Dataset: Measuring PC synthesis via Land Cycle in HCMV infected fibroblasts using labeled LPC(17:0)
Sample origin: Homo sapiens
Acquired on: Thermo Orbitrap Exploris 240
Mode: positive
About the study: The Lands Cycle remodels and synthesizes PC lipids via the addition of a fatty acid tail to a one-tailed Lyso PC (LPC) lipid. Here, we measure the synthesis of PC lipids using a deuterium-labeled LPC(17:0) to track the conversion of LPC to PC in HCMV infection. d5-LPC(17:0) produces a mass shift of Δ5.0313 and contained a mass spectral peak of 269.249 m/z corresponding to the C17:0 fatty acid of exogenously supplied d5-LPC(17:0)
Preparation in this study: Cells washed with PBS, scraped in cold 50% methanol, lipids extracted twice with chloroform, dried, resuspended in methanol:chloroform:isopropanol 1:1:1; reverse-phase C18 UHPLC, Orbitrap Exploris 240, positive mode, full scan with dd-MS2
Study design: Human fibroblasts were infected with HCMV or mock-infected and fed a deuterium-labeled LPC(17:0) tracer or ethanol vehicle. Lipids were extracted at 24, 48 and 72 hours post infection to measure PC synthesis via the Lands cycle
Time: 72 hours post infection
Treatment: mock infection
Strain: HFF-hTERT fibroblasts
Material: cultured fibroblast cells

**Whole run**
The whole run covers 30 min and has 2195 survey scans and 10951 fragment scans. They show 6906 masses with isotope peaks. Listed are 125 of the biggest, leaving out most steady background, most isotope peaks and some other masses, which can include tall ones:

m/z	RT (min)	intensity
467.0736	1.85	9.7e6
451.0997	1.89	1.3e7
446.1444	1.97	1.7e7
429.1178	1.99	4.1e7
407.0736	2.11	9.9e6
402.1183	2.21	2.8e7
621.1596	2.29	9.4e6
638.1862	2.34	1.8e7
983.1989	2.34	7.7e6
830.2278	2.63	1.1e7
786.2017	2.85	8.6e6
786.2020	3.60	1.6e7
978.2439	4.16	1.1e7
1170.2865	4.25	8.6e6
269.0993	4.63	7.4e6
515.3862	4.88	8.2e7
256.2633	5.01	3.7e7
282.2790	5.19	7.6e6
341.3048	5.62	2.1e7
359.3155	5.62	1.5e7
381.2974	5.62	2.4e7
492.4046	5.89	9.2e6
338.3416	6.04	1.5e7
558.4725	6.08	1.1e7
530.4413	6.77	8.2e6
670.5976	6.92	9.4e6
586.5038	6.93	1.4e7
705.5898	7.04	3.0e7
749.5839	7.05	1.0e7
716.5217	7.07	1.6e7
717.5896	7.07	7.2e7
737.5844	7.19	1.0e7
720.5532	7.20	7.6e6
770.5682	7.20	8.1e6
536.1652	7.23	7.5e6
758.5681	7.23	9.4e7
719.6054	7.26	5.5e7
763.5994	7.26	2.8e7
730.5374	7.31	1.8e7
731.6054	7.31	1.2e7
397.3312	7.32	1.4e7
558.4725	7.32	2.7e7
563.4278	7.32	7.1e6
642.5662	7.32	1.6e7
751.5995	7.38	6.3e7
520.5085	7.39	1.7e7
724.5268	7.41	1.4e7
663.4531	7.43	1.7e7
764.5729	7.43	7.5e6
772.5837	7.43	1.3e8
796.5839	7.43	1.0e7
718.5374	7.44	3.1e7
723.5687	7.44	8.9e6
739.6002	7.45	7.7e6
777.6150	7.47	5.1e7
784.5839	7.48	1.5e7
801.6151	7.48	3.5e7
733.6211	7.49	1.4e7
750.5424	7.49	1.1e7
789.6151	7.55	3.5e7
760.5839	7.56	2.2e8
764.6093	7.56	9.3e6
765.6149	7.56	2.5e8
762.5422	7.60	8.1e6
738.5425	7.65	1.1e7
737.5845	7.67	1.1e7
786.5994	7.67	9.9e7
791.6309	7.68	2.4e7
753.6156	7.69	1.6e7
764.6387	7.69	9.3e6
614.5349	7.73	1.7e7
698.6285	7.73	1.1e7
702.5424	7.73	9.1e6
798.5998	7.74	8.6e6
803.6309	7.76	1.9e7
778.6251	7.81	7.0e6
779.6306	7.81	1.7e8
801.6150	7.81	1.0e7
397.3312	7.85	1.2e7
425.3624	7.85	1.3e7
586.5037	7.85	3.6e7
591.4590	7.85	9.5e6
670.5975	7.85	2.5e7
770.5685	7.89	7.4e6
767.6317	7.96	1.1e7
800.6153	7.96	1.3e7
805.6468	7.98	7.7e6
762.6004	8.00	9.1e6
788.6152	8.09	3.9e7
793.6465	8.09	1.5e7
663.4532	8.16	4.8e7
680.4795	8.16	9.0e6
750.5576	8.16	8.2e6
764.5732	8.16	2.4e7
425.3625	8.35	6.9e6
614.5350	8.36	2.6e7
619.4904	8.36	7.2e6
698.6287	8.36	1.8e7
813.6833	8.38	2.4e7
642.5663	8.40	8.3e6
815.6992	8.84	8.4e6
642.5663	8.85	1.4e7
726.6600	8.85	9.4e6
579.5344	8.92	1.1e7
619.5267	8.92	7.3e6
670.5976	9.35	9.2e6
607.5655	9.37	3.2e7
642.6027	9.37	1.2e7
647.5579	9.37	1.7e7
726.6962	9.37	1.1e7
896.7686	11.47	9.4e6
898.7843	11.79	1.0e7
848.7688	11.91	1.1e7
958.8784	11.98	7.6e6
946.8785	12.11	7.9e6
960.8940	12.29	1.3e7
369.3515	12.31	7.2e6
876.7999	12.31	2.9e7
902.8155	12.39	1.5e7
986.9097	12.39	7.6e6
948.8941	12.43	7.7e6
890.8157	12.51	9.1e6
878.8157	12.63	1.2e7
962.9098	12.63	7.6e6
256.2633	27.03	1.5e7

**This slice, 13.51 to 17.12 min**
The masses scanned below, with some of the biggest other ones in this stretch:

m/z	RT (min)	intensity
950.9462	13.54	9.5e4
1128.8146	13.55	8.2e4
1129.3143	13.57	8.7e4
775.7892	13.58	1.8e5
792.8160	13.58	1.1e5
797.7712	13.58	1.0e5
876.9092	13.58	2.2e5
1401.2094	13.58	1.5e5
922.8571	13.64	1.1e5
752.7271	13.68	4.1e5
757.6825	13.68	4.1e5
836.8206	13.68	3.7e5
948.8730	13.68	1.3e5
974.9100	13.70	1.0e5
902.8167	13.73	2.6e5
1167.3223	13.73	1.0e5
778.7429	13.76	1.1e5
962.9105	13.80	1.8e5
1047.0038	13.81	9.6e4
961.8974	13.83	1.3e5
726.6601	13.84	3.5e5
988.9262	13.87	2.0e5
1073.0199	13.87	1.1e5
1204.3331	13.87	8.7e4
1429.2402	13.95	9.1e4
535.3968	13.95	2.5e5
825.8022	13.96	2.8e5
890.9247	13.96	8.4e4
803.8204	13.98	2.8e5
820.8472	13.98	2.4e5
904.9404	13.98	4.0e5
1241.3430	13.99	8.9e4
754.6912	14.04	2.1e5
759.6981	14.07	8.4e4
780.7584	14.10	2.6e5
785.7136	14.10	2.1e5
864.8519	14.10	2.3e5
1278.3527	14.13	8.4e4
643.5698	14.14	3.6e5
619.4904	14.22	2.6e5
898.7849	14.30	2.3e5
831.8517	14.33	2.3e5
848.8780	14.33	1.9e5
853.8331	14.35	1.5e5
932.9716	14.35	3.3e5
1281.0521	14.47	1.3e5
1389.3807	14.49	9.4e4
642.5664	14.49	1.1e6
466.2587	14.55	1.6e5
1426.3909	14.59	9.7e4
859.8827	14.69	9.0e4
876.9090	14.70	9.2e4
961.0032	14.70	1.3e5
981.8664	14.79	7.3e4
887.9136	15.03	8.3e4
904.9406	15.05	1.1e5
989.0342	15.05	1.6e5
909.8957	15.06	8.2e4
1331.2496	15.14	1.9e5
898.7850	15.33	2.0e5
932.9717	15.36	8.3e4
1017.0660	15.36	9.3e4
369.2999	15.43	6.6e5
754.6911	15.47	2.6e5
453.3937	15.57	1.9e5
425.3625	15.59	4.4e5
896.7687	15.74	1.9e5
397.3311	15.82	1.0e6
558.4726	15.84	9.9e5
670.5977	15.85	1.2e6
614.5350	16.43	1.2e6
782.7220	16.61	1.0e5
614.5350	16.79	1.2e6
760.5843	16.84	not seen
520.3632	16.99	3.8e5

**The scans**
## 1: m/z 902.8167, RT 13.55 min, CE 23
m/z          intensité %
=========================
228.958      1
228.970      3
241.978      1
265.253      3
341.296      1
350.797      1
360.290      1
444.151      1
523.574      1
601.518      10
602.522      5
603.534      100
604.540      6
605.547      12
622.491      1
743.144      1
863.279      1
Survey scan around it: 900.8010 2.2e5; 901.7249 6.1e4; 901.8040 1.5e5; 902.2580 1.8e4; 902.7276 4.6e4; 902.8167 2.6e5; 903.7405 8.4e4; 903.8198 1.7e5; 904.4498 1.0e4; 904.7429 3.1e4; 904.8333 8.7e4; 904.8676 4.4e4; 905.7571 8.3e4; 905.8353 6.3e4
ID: [M+NH4]+ of TG 54:3, C57H104O6 (rule-based lipid annotation).
Fragment ions:
601.518 C39H69O4+
603.534 C39H71O4+

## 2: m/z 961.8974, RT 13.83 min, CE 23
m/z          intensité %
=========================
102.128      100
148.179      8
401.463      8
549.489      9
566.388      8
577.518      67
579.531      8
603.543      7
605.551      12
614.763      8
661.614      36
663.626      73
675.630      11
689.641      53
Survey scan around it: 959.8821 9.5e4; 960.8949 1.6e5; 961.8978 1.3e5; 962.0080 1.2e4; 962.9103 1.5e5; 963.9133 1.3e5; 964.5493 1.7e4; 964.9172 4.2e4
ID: Best ion formula, uncertain: C61H118NO6+. The selected precursor is its M+1 isotope peak.

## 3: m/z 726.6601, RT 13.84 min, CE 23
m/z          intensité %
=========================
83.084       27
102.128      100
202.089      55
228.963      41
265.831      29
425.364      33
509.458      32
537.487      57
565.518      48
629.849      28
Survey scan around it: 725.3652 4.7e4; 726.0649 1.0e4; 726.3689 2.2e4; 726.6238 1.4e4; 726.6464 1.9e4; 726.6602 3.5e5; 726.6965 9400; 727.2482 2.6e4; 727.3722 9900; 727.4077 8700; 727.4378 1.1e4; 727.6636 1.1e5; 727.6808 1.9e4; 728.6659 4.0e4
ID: The ion is C44H88NO6+. Class: Glycerolipids.
Fragment ions:
425.364 C26H49O4+
537.487 C34H65O4+
565.518 C36H69O4+

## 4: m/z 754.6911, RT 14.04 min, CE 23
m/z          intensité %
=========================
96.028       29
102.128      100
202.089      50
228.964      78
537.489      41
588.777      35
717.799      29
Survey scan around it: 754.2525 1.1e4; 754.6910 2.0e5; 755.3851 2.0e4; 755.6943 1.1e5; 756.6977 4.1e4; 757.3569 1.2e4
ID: The ion is C46H92NO6+. Some main peaks are unassigned, so the spectrum may be mixed.

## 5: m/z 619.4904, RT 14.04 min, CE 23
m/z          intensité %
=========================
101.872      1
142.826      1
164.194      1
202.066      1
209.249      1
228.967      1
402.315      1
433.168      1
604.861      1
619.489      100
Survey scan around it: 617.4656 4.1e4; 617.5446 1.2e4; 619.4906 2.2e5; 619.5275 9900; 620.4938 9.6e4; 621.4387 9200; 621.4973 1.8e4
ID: The ion is C36H68NaO6+. Another ion of the same compound would help confirm this.

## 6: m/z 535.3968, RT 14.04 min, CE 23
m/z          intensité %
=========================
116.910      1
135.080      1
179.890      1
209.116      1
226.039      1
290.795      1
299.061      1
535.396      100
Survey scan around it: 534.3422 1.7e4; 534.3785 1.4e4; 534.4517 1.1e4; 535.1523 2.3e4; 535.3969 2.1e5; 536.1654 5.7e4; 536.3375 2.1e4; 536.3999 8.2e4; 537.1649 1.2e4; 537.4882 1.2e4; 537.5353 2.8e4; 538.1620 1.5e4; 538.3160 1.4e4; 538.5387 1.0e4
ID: Best ion formula, uncertain: C30H56NaO6+. Another ion of the same compound would help confirm this.

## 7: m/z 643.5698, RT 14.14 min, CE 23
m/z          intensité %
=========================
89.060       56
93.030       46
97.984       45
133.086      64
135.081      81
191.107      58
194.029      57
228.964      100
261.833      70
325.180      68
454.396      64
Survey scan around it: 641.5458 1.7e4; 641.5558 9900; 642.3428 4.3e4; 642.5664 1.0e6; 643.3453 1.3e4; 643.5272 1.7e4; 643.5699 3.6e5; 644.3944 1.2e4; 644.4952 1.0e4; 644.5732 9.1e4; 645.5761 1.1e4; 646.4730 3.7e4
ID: The ion is C38H76NO6+. The selected precursor is its M+1 isotope peak.

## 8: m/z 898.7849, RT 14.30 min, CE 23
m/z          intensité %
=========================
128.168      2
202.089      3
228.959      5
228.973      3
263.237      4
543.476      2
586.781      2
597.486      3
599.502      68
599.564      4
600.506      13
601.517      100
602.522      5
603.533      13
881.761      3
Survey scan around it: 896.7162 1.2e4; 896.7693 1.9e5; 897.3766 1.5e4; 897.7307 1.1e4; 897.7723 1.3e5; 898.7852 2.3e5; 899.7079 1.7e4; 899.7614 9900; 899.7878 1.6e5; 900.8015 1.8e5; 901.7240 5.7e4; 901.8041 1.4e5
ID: Lipid: TG 54:5 (C57H100O6, [M+NH4]+).
Fragment ions:
599.502 C39H67O4+
601.517 C39H69O4+
603.533 C39H71O4+

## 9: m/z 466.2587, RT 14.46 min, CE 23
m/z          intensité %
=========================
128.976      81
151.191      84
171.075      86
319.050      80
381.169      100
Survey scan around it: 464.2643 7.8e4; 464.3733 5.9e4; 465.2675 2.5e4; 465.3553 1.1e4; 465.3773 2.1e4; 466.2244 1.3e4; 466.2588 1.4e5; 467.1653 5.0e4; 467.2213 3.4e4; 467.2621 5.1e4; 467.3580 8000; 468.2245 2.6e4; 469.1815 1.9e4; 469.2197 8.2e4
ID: Best ion formula, uncertain: C28H36NO5+.

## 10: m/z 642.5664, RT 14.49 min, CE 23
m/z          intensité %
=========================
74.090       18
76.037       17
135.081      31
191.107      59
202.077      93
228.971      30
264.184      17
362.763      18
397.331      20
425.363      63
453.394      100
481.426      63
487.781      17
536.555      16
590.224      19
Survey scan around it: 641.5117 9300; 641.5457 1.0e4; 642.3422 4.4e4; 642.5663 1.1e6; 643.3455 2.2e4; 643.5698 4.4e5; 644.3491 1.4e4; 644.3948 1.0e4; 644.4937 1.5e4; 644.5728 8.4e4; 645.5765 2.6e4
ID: Best ion formula, uncertain: C38H76NO6+.
Fragment ions:
135.081 C9H11O+
191.107 C12H15O2+
397.331 C24H45O4+
425.363 C26H49O4+
453.394 C28H53O4+
481.426 C30H57O4+

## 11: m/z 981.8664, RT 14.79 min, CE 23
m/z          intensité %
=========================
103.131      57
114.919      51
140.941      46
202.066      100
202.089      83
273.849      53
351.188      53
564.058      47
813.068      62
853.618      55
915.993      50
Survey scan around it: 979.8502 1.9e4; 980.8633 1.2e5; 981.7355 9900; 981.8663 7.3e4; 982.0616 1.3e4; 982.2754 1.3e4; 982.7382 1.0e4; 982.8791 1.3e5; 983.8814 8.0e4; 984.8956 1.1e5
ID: Best ion formula, uncertain: C63H114NO6+. The selected precursor is its M+1 isotope peak.

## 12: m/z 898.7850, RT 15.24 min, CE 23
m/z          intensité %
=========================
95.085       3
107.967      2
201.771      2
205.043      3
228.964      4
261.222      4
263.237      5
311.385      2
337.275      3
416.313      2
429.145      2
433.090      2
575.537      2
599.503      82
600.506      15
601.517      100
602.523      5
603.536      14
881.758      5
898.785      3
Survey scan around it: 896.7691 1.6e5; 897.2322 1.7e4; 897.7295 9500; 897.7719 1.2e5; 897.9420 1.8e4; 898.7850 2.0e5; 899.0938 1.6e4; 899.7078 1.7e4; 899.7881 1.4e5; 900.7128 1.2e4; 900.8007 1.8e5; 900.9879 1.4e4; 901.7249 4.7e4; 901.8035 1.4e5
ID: Likely formula C57H100O6 ([M+NH4]+, ion C57H104NO6+). Class: Glycerolipids.
Fragment ions:
261.222 C18H29O+
263.237 C18H31O+
599.503 C39H67O4+
601.517 C39H69O4+
603.536 C39H71O4+
881.758 C57H101O6+ loss of NH3
898.785 precursor

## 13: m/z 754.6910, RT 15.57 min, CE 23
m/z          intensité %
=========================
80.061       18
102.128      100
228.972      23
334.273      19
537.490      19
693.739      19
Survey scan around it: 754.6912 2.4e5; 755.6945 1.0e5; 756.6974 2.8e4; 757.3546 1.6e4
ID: The ion is C46H92NO6+. Class: Glycerolipids.
Fragment ions:
334.273 C21H36NO2+

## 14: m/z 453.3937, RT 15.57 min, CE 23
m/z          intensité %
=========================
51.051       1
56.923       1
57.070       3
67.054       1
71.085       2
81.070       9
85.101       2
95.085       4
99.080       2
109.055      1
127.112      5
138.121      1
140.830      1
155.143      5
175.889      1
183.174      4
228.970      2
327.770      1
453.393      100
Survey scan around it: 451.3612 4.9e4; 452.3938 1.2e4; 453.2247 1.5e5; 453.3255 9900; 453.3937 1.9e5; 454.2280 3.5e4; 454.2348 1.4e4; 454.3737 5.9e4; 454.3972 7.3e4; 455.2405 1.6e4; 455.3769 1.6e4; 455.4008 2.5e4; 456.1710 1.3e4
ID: The ion is C28H53O4+. May be an in-source fragment.
Fragment ions:
57.070 C4H9+
67.054 C5H7+
71.085 C5H11+
81.070 C6H9+
85.101 C6H13+
95.085 C7H11+
99.080 C6H11O+
127.112 C8H15O+
155.143 C10H19O+
183.174 C12H23O+
453.393 precursor

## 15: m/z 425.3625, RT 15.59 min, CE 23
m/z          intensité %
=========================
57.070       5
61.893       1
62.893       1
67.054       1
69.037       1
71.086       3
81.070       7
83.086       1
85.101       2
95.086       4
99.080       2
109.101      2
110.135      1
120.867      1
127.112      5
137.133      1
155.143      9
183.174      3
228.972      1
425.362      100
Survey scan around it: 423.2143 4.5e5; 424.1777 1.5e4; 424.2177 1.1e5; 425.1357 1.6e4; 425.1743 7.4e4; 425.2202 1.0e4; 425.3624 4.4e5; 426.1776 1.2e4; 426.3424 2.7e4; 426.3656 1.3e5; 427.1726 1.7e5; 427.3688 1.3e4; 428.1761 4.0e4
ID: The ion is C26H49O4+. May be an in-source fragment.
Fragment ions:
57.070 C4H9+
67.054 C5H7+
71.086 C5H11+
81.070 C6H9+
83.086 C6H11+
85.101 C6H13+
95.086 C7H11+
99.080 C6H11O+
109.101 C8H13+
127.112 C8H15O+
137.133 C10H17+
155.143 C10H19O+
183.174 C12H23O+
425.362 precursor

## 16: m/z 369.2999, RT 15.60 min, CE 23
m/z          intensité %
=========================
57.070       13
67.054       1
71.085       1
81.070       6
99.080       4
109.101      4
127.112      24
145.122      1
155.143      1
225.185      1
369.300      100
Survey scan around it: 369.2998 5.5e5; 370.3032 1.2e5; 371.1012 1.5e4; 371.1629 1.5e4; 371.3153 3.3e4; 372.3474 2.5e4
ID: The ion is C22H41O4+. Class: Fatty Acyls. May be an in-source fragment.
Fragment ions:
57.070 C4H9+
71.085 C5H11+
81.070 C6H9+
99.080 C6H11O+
109.101 C8H13+
127.112 C8H15O+
155.143 C10H19O+
225.185 C14H25O2+
369.300 precursor

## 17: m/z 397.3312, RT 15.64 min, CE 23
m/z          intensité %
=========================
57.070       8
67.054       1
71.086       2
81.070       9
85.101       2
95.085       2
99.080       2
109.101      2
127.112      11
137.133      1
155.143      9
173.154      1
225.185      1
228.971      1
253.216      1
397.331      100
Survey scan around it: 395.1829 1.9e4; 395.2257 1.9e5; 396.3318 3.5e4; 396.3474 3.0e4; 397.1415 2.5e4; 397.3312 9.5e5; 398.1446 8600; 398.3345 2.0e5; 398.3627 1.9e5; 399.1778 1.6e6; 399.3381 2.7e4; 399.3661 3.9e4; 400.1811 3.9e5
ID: The ion is C24H45O4+. Class: Fatty Acyls. May be an in-source fragment.
Fragment ions:
57.070 C4H9+
67.054 C5H7+
71.086 C5H11+
81.070 C6H9+
85.101 C6H13+
95.085 C7H11+
99.080 C6H11O+
109.101 C8H13+
127.112 C8H15O+
137.133 C10H17+
155.143 C10H19O+
173.154 C10H21O2+
225.185 C14H25O2+
253.216 C16H29O2+
397.331 precursor

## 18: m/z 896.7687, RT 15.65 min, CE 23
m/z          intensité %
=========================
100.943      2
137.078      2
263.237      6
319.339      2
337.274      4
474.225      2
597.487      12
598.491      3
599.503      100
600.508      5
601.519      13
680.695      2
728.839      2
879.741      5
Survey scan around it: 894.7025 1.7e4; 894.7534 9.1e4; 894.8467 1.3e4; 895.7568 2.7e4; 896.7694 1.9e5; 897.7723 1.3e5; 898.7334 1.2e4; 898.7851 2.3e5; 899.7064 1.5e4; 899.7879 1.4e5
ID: [M+NH4]+ of TG 54:6, C57H98O6 (rule-based lipid annotation).
Fragment ions:
263.237 C18H31O+
597.487 C39H65O4+
599.503 C39H67O4+
601.519 C39H69O4+
879.741 C57H99O6+ loss of NH3

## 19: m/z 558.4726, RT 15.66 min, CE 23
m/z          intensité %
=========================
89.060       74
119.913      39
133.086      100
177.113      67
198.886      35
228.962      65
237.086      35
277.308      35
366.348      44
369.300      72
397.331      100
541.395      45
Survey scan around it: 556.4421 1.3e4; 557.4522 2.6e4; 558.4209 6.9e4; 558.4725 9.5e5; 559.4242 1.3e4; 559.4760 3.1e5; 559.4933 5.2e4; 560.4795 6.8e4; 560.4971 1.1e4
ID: Likely formula C32H60O6 ([M+NH4]+, ion C32H64NO6+). Class: Glycerolipids.
Chance of each structure for C32H60O6 [M+NH4]+:
2,2-bis(octanoyloxymethyl)butyl decanoate, CCCCCCCCCC(=O)OCC(CC)(COC(=O)CCCCCCC)COC(=O)CCCCCCC: 9%
not listed: 91%
Fragment ions:
369.300 C22H41O4+
397.331 C24H45O4+

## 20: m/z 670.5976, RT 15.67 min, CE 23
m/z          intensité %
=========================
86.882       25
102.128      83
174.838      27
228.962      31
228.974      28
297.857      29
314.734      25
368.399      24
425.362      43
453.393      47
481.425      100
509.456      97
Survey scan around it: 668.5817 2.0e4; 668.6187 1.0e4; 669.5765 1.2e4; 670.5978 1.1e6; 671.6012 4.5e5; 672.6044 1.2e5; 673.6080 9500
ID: The ion is C40H80NO6+. Class: Glycerolipids.
Fragment ions:
425.362 C26H49O4+
453.393 C28H53O4+
481.425 C30H57O4+
509.456 C32H61O4+

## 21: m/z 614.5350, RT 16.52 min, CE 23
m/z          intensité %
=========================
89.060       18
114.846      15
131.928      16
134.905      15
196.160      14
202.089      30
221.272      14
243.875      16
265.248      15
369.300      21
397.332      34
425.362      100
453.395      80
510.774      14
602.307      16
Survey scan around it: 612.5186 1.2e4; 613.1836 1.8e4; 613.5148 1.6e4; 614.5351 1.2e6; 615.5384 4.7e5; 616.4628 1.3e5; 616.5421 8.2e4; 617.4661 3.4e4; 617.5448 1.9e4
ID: Likely formula C36H68O6 ([M+NH4]+, ion C36H72NO6+). Class: Glycerolipids.
Fragment ions:
369.300 C22H41O4+
397.332 C24H45O4+
425.362 C26H49O4+
453.395 C28H53O4+

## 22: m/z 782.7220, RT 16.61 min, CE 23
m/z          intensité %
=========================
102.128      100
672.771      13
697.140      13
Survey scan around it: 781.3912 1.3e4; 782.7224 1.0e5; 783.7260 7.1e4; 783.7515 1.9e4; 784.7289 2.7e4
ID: The ion is C48H96NO6+.

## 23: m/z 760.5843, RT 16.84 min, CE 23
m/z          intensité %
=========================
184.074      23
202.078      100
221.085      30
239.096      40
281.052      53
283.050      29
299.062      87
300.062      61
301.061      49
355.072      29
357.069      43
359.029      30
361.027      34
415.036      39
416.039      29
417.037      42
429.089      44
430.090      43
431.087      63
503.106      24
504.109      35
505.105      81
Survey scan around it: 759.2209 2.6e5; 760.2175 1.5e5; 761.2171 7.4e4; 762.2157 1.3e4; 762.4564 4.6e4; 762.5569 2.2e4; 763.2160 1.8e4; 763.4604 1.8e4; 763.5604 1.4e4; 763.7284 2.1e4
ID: Formula: undetermined. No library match.

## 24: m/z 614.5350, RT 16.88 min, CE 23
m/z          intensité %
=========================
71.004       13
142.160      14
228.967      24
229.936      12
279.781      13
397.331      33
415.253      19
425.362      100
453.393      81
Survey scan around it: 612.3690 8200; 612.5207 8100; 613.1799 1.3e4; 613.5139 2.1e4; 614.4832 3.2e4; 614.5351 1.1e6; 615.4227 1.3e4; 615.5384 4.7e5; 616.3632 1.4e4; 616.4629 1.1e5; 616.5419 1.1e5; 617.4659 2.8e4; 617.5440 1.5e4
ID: Best ion formula, uncertain: C36H72NO6+.
Fragment ions:
397.331 C24H45O4+
425.362 C26H49O4+
453.393 C28H53O4+

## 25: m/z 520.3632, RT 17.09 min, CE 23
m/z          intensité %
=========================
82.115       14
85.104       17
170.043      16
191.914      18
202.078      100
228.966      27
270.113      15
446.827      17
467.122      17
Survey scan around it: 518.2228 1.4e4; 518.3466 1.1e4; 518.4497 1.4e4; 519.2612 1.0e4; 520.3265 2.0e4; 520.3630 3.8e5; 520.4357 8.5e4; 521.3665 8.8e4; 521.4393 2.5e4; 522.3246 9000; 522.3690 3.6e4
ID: Formula candidates: C30H50NO6+, score 0.22. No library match.

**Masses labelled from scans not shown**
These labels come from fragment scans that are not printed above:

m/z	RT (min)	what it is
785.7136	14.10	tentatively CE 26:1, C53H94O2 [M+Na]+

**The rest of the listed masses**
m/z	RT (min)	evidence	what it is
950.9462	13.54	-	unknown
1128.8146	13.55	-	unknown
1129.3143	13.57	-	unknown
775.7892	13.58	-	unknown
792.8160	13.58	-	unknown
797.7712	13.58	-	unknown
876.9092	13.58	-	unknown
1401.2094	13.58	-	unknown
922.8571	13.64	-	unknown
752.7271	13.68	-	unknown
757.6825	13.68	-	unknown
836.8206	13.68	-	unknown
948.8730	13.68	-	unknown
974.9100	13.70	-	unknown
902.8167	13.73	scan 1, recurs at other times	TG 54:3, C57H104O6 [M+NH4]+ (perhaps background, or a peak's tail)
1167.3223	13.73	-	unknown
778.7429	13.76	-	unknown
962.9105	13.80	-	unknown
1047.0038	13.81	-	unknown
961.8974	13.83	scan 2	perhaps an isotope peak of C61H118NO6+
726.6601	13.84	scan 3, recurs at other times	C44H88NO6+ (perhaps background, or a peak's tail)
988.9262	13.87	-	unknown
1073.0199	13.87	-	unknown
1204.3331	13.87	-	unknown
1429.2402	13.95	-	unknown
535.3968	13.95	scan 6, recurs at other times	tentatively C30H56NaO6+ (perhaps background, or a peak's tail)
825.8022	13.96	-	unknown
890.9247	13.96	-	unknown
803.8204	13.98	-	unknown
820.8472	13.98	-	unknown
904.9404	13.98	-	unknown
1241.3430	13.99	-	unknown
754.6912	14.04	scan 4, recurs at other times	probably C46H92NO6+ (the spectrum may be mixed) (perhaps background, or a peak's tail)
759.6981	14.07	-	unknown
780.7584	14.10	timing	probably [M+NH4]+ of the molecule that gives 785.7136 (tentatively CE 26:1)
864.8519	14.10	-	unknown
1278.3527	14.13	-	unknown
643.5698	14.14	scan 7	perhaps an isotope peak of C38H76NO6+
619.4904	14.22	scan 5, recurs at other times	probably C36H68NaO6+ (perhaps background, or a peak's tail)
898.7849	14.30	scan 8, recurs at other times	TG 54:5, C57H100O6 [M+NH4]+ (perhaps background, or a peak's tail)
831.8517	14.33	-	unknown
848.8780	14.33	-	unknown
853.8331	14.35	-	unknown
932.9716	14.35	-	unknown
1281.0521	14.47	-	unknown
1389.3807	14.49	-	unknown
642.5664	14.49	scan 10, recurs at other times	tentatively C38H76NO6+ (perhaps background, or a peak's tail)
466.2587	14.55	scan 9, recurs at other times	tentatively C28H36NO5+ (perhaps background, or a peak's tail)
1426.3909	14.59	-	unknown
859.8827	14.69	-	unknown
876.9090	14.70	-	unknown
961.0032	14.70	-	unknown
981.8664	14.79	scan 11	perhaps an isotope peak of C63H114NO6+
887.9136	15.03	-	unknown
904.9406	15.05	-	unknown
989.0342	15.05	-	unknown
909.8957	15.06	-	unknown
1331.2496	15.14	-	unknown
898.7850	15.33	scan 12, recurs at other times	probably C57H100O6 [M+NH4]+ (perhaps background, or a peak's tail)
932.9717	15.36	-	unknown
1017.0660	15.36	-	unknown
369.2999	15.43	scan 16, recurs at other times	C22H41O4+ (perhaps background, or a peak's tail)
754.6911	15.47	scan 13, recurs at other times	C46H92NO6+ (perhaps background, or a peak's tail)
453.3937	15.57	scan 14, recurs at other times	C28H53O4+ (perhaps background, or a peak's tail)
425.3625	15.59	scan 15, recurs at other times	C26H49O4+ (perhaps background, or a peak's tail)
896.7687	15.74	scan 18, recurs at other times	TG 54:6, C57H98O6 [M+NH4]+ (perhaps background, or a peak's tail)
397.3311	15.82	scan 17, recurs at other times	C24H45O4+ (perhaps background, or a peak's tail)
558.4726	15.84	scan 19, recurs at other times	probably C32H60O6 [M+NH4]+ (perhaps background, or a peak's tail)
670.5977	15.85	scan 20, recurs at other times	C40H80NO6+ (perhaps background, or a peak's tail)
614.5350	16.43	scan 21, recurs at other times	probably C36H68O6 [M+NH4]+ (perhaps background, or a peak's tail)
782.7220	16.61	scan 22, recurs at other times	C48H96NO6+ (perhaps background, or a peak's tail)
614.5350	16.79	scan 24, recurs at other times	tentatively C36H72NO6+ (perhaps background, or a peak's tail)
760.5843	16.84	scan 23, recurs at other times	unknown (perhaps background, or a peak's tail)
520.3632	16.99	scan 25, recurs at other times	unknown (perhaps background, or a peak's tail)

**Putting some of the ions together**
- At 14.10 min, 2 masses probably come from one molecule, tentatively CE 26:1 (C53H94O2): 785.7136 [M+Na]+ and 780.7584 [M+NH4]+.